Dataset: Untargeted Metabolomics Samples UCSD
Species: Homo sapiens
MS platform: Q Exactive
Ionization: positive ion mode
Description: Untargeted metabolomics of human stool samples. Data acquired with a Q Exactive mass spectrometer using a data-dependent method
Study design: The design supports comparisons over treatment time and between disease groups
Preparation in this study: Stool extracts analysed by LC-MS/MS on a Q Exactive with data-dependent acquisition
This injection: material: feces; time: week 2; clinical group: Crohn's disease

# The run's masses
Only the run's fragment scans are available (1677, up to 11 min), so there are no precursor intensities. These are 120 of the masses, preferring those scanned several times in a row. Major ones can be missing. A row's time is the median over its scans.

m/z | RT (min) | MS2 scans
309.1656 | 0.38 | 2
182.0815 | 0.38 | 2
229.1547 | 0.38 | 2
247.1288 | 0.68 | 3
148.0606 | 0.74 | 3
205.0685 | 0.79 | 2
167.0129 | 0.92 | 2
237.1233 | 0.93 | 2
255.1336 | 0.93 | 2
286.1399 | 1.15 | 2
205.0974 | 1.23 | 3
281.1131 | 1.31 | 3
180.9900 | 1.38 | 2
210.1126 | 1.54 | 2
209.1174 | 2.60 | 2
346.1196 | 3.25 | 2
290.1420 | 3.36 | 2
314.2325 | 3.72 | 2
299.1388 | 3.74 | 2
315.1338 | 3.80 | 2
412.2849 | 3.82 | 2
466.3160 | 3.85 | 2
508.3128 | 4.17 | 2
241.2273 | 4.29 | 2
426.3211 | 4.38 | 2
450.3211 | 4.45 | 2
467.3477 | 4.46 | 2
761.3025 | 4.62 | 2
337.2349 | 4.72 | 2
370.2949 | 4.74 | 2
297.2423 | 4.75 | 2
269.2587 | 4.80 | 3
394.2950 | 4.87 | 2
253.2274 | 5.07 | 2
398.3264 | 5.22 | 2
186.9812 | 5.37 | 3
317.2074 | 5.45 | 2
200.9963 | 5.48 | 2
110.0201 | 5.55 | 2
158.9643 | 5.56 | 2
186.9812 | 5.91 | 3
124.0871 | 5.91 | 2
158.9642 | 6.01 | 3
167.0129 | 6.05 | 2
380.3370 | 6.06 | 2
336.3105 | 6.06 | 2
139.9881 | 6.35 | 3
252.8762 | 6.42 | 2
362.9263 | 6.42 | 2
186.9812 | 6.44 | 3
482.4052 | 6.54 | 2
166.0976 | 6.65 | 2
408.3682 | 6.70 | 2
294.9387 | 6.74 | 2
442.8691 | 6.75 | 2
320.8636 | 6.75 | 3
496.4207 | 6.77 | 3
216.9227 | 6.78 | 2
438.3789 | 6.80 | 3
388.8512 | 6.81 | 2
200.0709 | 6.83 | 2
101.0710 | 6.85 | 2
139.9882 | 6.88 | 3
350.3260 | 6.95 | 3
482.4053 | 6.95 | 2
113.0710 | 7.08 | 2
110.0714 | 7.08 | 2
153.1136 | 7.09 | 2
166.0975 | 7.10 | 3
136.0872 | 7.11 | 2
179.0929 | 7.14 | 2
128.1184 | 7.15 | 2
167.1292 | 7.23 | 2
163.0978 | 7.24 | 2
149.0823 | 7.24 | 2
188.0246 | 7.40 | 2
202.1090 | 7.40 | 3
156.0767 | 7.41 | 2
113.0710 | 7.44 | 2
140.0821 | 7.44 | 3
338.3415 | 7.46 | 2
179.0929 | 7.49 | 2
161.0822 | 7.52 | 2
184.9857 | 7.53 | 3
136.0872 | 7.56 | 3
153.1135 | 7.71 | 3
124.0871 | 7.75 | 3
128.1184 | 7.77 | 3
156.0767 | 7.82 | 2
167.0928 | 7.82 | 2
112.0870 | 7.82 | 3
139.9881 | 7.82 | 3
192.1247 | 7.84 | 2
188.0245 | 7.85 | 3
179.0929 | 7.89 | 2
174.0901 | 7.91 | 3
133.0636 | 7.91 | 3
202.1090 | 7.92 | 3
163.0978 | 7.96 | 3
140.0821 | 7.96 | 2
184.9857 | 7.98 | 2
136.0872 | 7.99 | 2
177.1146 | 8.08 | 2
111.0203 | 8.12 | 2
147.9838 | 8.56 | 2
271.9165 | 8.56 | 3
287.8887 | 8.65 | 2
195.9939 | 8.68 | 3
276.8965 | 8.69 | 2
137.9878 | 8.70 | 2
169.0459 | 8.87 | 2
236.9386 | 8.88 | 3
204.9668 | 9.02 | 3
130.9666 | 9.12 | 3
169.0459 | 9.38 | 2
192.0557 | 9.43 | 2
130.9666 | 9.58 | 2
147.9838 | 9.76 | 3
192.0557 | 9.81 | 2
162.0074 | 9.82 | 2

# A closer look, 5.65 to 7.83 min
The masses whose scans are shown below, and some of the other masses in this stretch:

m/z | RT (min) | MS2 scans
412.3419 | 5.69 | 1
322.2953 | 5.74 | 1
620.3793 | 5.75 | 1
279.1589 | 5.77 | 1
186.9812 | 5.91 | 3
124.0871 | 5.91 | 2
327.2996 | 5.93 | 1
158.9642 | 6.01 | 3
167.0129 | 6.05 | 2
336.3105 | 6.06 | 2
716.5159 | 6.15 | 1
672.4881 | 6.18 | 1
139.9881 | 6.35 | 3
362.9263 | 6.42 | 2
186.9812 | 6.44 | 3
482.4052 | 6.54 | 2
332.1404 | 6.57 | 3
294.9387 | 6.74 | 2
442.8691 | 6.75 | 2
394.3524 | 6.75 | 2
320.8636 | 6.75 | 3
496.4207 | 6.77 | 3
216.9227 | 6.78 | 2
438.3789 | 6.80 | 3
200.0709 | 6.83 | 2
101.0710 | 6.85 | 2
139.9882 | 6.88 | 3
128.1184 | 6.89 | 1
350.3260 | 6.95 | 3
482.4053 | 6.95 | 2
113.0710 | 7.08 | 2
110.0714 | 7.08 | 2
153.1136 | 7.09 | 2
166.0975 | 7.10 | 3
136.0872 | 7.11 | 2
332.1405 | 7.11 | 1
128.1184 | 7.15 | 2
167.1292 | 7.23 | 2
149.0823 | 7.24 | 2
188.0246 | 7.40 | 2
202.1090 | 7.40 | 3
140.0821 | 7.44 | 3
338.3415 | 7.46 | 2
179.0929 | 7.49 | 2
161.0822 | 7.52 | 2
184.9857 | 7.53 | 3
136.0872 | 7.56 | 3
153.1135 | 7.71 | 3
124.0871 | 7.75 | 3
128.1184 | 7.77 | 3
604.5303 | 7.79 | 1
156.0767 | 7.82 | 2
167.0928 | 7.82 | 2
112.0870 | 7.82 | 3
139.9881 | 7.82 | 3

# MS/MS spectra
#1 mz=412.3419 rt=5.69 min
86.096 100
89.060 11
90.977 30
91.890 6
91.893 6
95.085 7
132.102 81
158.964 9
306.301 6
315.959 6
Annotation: The ion is C24H46NO4+. (p = 1.00). Class: Carboxylic acids and derivatives.
Peaks: 86.096: C5H12N+ | 95.085: C7H11+ | 132.102: C6H14NO2+

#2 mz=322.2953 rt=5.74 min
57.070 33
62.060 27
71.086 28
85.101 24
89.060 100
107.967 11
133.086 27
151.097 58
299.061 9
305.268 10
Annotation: The ion is C17H40NO4+. (p = 1.00). Class: Organooxygen compounds.
Peaks: 57.070: C4H9+ | 71.086: C5H11+ | 85.101: C6H13+ | 151.097: C6H15O4+ (loss of C11H25N) | 305.268: C17H37O4+ (loss of NH3)

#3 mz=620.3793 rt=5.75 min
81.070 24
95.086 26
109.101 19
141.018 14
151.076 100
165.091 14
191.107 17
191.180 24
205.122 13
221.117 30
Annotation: Likely formula C34H50O9 ([M+NH4]+, ion C34H54NO9+). (p = 0.96).
Peaks: 81.070: C6H9+ | 95.086: C7H11+ | 109.101: C8H13+ | 141.018: C6H5O4+ | 151.076: C9H11O2+ | 165.091: C10H13O2+ | 191.107: C12H15O2+ | 191.180: C14H23+ | 205.122: C13H17O2+ | 221.117: C13H17O3+

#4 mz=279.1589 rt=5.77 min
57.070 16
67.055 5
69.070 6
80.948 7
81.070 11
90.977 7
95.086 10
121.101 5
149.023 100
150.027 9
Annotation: Formula C16H22O4, ion [M+H]+. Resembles Dibutyl phthalate (CCCCOC(=O)c1ccccc1C(=O)OCCCC) but not peak for peak; possibly an isomer. Could also be Diisobutyl phthalate (CC(C)COC(=O)c1ccccc1C(=O)OCC(C)C).
Peaks: 57.070: C4H9+ | 67.055: C5H7+ | 69.070: C5H9+ | 81.070: C6H9+ (loss of C10H14O4) | 95.086: C7H11+ (loss of C9H12O4) | 121.101: C9H13+ (loss of C7H10O4) | 149.023: C8H5O3+ (loss of C8H18O)

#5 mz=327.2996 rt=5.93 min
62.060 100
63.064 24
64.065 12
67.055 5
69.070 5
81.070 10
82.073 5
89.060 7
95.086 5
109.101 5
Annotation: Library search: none. Tentative formulas, best first: C19H39N2O2+ 0.11. Fragments with one fitting formula: 109.101 C8H13+, 95.086 C7H11+, 89.060 C4H9O2+, 81.070 C6H9+, 69.070 C5H9+, 67.055 C5H7+, 62.060 C2H8NO+.

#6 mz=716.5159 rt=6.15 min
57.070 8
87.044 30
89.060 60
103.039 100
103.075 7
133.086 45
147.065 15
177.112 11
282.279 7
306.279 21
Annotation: The ion is C35H74NO13+. (p = 1.00). Class: Carboxylic acids and derivatives.
Peaks: 57.070: C4H9+ | 87.044: C4H7O2+ | 89.060: C4H9O2+ | 103.039: C4H7O3+ | 103.075: C5H11O2+ | 133.086: C6H13O3+ | 147.065: C6H11O4+ | 177.112: C8H17O4+ | 282.279: C18H36NO+ | 306.279: C20H36NO+

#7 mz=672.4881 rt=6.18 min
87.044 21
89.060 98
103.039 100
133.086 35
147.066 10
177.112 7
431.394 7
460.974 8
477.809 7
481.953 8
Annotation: Likely formula C33H66O12 ([M+NH4]+, ion C33H70NO12+). (p = 0.97). Class: Carboxylic acids and derivatives.
Peaks: 87.044: C4H7O2+ | 89.060: C4H9O2+ | 103.039: C4H7O3+ | 133.086: C6H13O3+ | 147.066: C6H11O4+ | 177.112: C8H17O4+

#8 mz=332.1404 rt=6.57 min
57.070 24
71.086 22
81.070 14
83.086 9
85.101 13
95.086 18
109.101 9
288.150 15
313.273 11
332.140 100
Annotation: Likely formula C17H18FN3O3 ([M+H]+, ion C17H19FN3O3+). (p = 0.99). Class: Quinolines and derivatives.
Peaks: 57.070: C4H9+ | 71.086: C5H11+ | 81.070: C6H9+ | 83.086: C6H11+ | 85.101: C6H13+ | 95.086: C7H11+ | 109.101: C8H13+ | 288.150: C16H19FN3O+ (loss of CO2) | 332.140: C17H19FN3O3+ (precursor)

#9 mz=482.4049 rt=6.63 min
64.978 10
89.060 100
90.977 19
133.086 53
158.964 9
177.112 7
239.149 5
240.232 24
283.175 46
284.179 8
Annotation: The ion is C25H56NO7+. (p = 0.98).
Peaks: 239.149: C10H23O6+ | 240.232: C15H30NO+ | 283.175: C12H27O7+ (loss of C13H29N)

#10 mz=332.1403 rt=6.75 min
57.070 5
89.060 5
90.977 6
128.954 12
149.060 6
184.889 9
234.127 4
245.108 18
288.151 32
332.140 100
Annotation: Likely formula C17H18FN3O3 ([M+H]+, ion C17H19FN3O3+). (p = 1.00). Class: Quinolines and derivatives.
Peaks: 57.070: C4H9+ | 149.060: C9H9O2+ (loss of C8H10FN3O) | 288.151: C16H19FN3O+ (loss of CO2) | 332.140: C17H19FN3O3+ (precursor)

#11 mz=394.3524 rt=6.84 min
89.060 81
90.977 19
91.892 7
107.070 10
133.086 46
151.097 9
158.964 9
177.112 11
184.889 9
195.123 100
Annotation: Likely formula C21H44O5 ([M+NH4]+, ion C21H48NO5+). (p = 0.96). Class: Organooxygen compounds.
Peaks: 107.070: C4H11O3+ | 151.097: C6H15O4+ | 195.123: C8H19O5+ (loss of C13H29N)
Possible structures for C21H44O5 [M+NH4]+ (probability): 2-[2-[2-(2-tridecoxyethoxy)ethoxy]ethoxy]ethanol, CCCCCCCCCCCCCOCCOCCOCCOCCO (13%) | 2-[2-[2-(2-tridecan-7-yloxyethoxy)ethoxy]ethoxy]ethanol, CCCCCCC(CCCCCC)OCCOCCOCCOCCO (6%) | CCCCCCCCCCCC(C)OCCOCCOCCOCCO (in silico) (4%) | something else (77%)

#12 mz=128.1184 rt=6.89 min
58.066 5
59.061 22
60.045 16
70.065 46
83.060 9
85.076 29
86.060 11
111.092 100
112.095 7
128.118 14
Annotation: The ion is C6H14N3+. (p = 1.00).
Peaks: 58.066: C3H8N+ (loss of C3H6N2) | 59.061: C2H7N2+ (loss of C4H7N) | 70.065: C4H8N+ (loss of C2H6N2) | 83.060: C4H7N2+ (loss of C2H7N) | 85.076: C4H9N2+ (loss of C2H5N) | 111.092: C6H11N2+ (loss of NH3) | 128.118: C6H14N3+ (precursor)
Possible structures for C6H13N3 [M+H]+ (probability): 2-(2-methyl-4,5-dihydroimidazol-1-yl)ethanamine, CC1=NCCN1CCN (10%) | something else (90%)

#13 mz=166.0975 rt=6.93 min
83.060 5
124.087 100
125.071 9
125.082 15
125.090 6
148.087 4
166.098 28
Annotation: Likely formula C8H11N3O ([M+H]+, ion C8H12N3O+). (p = 0.90).
Peaks: 83.060: C4H7N2+ (loss of C4H5NO) | 124.087: C6H10N3+ (loss of C2H2O) | 125.071: C6H9N2O+ (loss of C2H3N) | 148.087: C8H10N3+ (loss of H2O) | 166.098: C8H12N3O+ (precursor)
Possible structures for C8H11N3O [M+H]+ (probability): N-(2,5-dimethylpyrimidin-4-yl)acetamide, CC(=O)Nc1nc(C)ncc1C (in silico) (9%) | CC(=O)Nc1cnc(C)nc1C (in silico) (4%) | CC(=O)Nc1nc(C)cnc1C (in silico) (4%) | something else (83%)

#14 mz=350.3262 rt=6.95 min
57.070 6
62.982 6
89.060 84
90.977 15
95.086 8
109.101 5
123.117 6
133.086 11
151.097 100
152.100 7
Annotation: Likely formula C19H40O4 ([M+NH4]+, ion C19H44NO4+). (p = 0.93). Class: Organooxygen compounds.
Peaks: 57.070: C4H9+ | 95.086: C7H11+ | 109.101: C8H13+ | 123.117: C9H15+ | 151.097: C6H15O4+ (loss of C13H29N)
Possible structures for C19H40O4 [M+NH4]+ (probability): 2-[2-(2-tridecoxyethoxy)ethoxy]ethanol, CCCCCCCCCCCCCOCCOCCOCCO (50%) | 2-[2-(2-tridecan-2-yloxyethoxy)ethoxy]ethanol, CCCCCCCCCCCC(C)OCCOCCOCCO (9%) | something else (41%)

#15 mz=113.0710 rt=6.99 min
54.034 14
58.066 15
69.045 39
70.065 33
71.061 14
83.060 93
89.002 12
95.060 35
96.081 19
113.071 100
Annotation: Likely formula C5H8N2O ([M+H]+, ion C5H9N2O+). (p = 0.76).
Peaks: 54.034: C3H4N+ (loss of C2H5NO) | 58.066: C3H8N+ (loss of C2HNO) | 69.045: C3H5N2+ (loss of C2H4O) | 70.065: C4H8N+ (loss of HNCO) | 71.061: C3H7N2+ (loss of C2H2O) | 83.060: C4H7N2+ (loss of CH2O) | 95.060: C5H7N2+ (loss of H2O) | 113.071: C5H9N2O+ (precursor)

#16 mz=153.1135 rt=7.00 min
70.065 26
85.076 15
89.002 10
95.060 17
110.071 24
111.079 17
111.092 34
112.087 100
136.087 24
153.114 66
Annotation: The ion is C7H13N4+. (p = 1.00).
Peaks: 70.065: C4H8N+ (loss of C3H5N3) | 85.076: C4H9N2+ (loss of C3H4N2) | 95.060: C5H7N2+ (loss of C2H6N2) | 110.071: C5H8N3+ (loss of C2H5N) | 111.092: C6H11N2+ (loss of CH2N2) | 112.087: C5H10N3+ (loss of C2H3N) | 136.087: C7H10N3+ (loss of NH3) | 153.114: C7H13N4+ (precursor)

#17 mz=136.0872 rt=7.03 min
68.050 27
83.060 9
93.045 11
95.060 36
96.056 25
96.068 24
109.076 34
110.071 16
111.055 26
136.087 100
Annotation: The ion is C7H10N3+. (p = 0.94).
Peaks: 68.050: C4H6N+ (loss of C3H4N2) | 83.060: C4H7N2+ (loss of C3H3N) | 93.045: C5H5N2+ (loss of C2H5N) | 95.060: C5H7N2+ (loss of C2H3N) | 96.056: C4H6N3+ (loss of C3H4) | 109.076: C6H9N2+ (loss of HCN) | 110.071: C5H8N3+ (loss of C2H2) | 136.087: C7H10N3+ (precursor)

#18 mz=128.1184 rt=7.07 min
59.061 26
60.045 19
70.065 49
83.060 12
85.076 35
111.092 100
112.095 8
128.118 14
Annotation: The ion is C6H14N3+. (p = 1.00).
Peaks: 59.061: C2H7N2+ (loss of C4H7N) | 70.065: C4H8N+ (loss of C2H6N2) | 83.060: C4H7N2+ (loss of C2H7N) | 85.076: C4H9N2+ (loss of C2H5N) | 111.092: C6H11N2+ (loss of NH3) | 128.118: C6H14N3+ (precursor)
Possible structures for C6H13N3 [M+H]+ (probability): 2-(2-methyl-4,5-dihydroimidazol-1-yl)ethanamine, CC1=NCCN1CCN (10%) | something else (90%)

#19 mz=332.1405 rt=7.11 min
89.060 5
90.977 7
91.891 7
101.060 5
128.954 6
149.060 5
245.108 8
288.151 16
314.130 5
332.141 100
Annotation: Likely formula C17H18FN3O3 ([M+H]+, ion C17H19FN3O3+). (p = 0.91). Class: Quinolines and derivatives.
Peaks: 101.060: C5H9O2+ | 288.151: C16H19FN3O+ (loss of CO2) | 314.130: C17H17FN3O2+ (loss of H2O) | 332.141: C17H19FN3O3+ (precursor)

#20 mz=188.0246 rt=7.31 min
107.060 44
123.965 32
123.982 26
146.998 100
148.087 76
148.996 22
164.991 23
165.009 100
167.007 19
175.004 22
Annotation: Likely iron adduct ion: FeC5H12N2O2+. (p = 0.65)

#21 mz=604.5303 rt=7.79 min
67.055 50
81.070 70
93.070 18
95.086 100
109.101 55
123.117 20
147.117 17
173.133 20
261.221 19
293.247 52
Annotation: Likely formula C38H66O4 ([M+NH4]+, ion C38H70NO4+). (p = 0.92).
Peaks: 67.055: C5H7+ | 81.070: C6H9+ | 93.070: C7H9+ | 95.086: C7H11+ | 109.101: C8H13+ | 123.117: C9H15+ | 147.117: C11H15+ | 173.133: C13H17+ | 261.221: C18H29O+ | 293.247: C19H33O2+

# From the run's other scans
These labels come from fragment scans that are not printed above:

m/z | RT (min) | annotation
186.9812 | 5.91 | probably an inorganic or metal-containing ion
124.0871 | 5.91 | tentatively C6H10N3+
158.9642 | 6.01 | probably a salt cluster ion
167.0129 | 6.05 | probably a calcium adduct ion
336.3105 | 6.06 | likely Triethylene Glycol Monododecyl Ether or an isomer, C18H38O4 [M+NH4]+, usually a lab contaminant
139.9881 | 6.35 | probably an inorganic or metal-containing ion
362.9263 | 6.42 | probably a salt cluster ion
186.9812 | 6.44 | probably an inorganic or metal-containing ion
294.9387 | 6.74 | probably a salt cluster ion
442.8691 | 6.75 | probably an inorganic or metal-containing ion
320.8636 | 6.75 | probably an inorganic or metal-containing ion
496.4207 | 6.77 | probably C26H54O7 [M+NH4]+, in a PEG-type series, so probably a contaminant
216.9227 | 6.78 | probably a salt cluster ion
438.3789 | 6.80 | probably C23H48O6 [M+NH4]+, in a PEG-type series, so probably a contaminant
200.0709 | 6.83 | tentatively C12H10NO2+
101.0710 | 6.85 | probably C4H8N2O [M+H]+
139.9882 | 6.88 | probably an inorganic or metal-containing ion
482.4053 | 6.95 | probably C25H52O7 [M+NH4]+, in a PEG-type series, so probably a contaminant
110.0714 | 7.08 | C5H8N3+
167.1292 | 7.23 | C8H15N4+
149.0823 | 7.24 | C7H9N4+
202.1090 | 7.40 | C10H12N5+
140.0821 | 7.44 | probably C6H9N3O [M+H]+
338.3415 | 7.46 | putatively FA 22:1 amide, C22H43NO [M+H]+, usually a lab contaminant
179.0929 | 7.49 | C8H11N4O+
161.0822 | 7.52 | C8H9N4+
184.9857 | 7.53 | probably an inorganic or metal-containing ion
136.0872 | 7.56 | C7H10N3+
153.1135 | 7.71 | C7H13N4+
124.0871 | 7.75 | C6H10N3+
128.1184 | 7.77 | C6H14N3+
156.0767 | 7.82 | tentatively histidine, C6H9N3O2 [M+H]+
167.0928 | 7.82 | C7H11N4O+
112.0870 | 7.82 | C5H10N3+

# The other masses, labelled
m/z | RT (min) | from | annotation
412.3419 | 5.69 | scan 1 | C24H46NO4+
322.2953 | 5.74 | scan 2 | C17H40NO4+
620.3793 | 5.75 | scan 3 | probably C34H50O9 [M+NH4]+
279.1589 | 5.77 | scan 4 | tentatively Dibutyl phthalate or an isomer, C16H22O4 [M+H]+, usually a lab contaminant
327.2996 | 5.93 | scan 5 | not assigned
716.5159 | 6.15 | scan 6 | C35H74NO13+
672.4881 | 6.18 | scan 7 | probably C33H66O12 [M+NH4]+
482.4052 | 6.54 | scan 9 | C25H56NO7+, in a PEG-type series, so probably a contaminant
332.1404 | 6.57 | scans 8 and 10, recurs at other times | probably C17H18FN3O3 [M+H]+ (perhaps background, or a peak's tail)
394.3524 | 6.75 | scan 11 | probably C21H44O5 [M+NH4]+, in a PEG-type series, so probably a contaminant
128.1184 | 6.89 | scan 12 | C6H14N3+
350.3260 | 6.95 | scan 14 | probably C19H40O4 [M+NH4]+, in a PEG-type series, so probably a contaminant
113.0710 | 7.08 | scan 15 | probably C5H8N2O [M+H]+
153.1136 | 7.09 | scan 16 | C7H13N4+
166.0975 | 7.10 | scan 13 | probably C8H11N3O [M+H]+
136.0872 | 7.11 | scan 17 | C7H10N3+
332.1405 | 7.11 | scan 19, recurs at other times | probably C17H18FN3O3 [M+H]+ (perhaps background, or a peak's tail)
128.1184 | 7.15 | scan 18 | C6H14N3+
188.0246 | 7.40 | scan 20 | probably an iron adduct ion
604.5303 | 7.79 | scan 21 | probably C38H66O4 [M+NH4]+
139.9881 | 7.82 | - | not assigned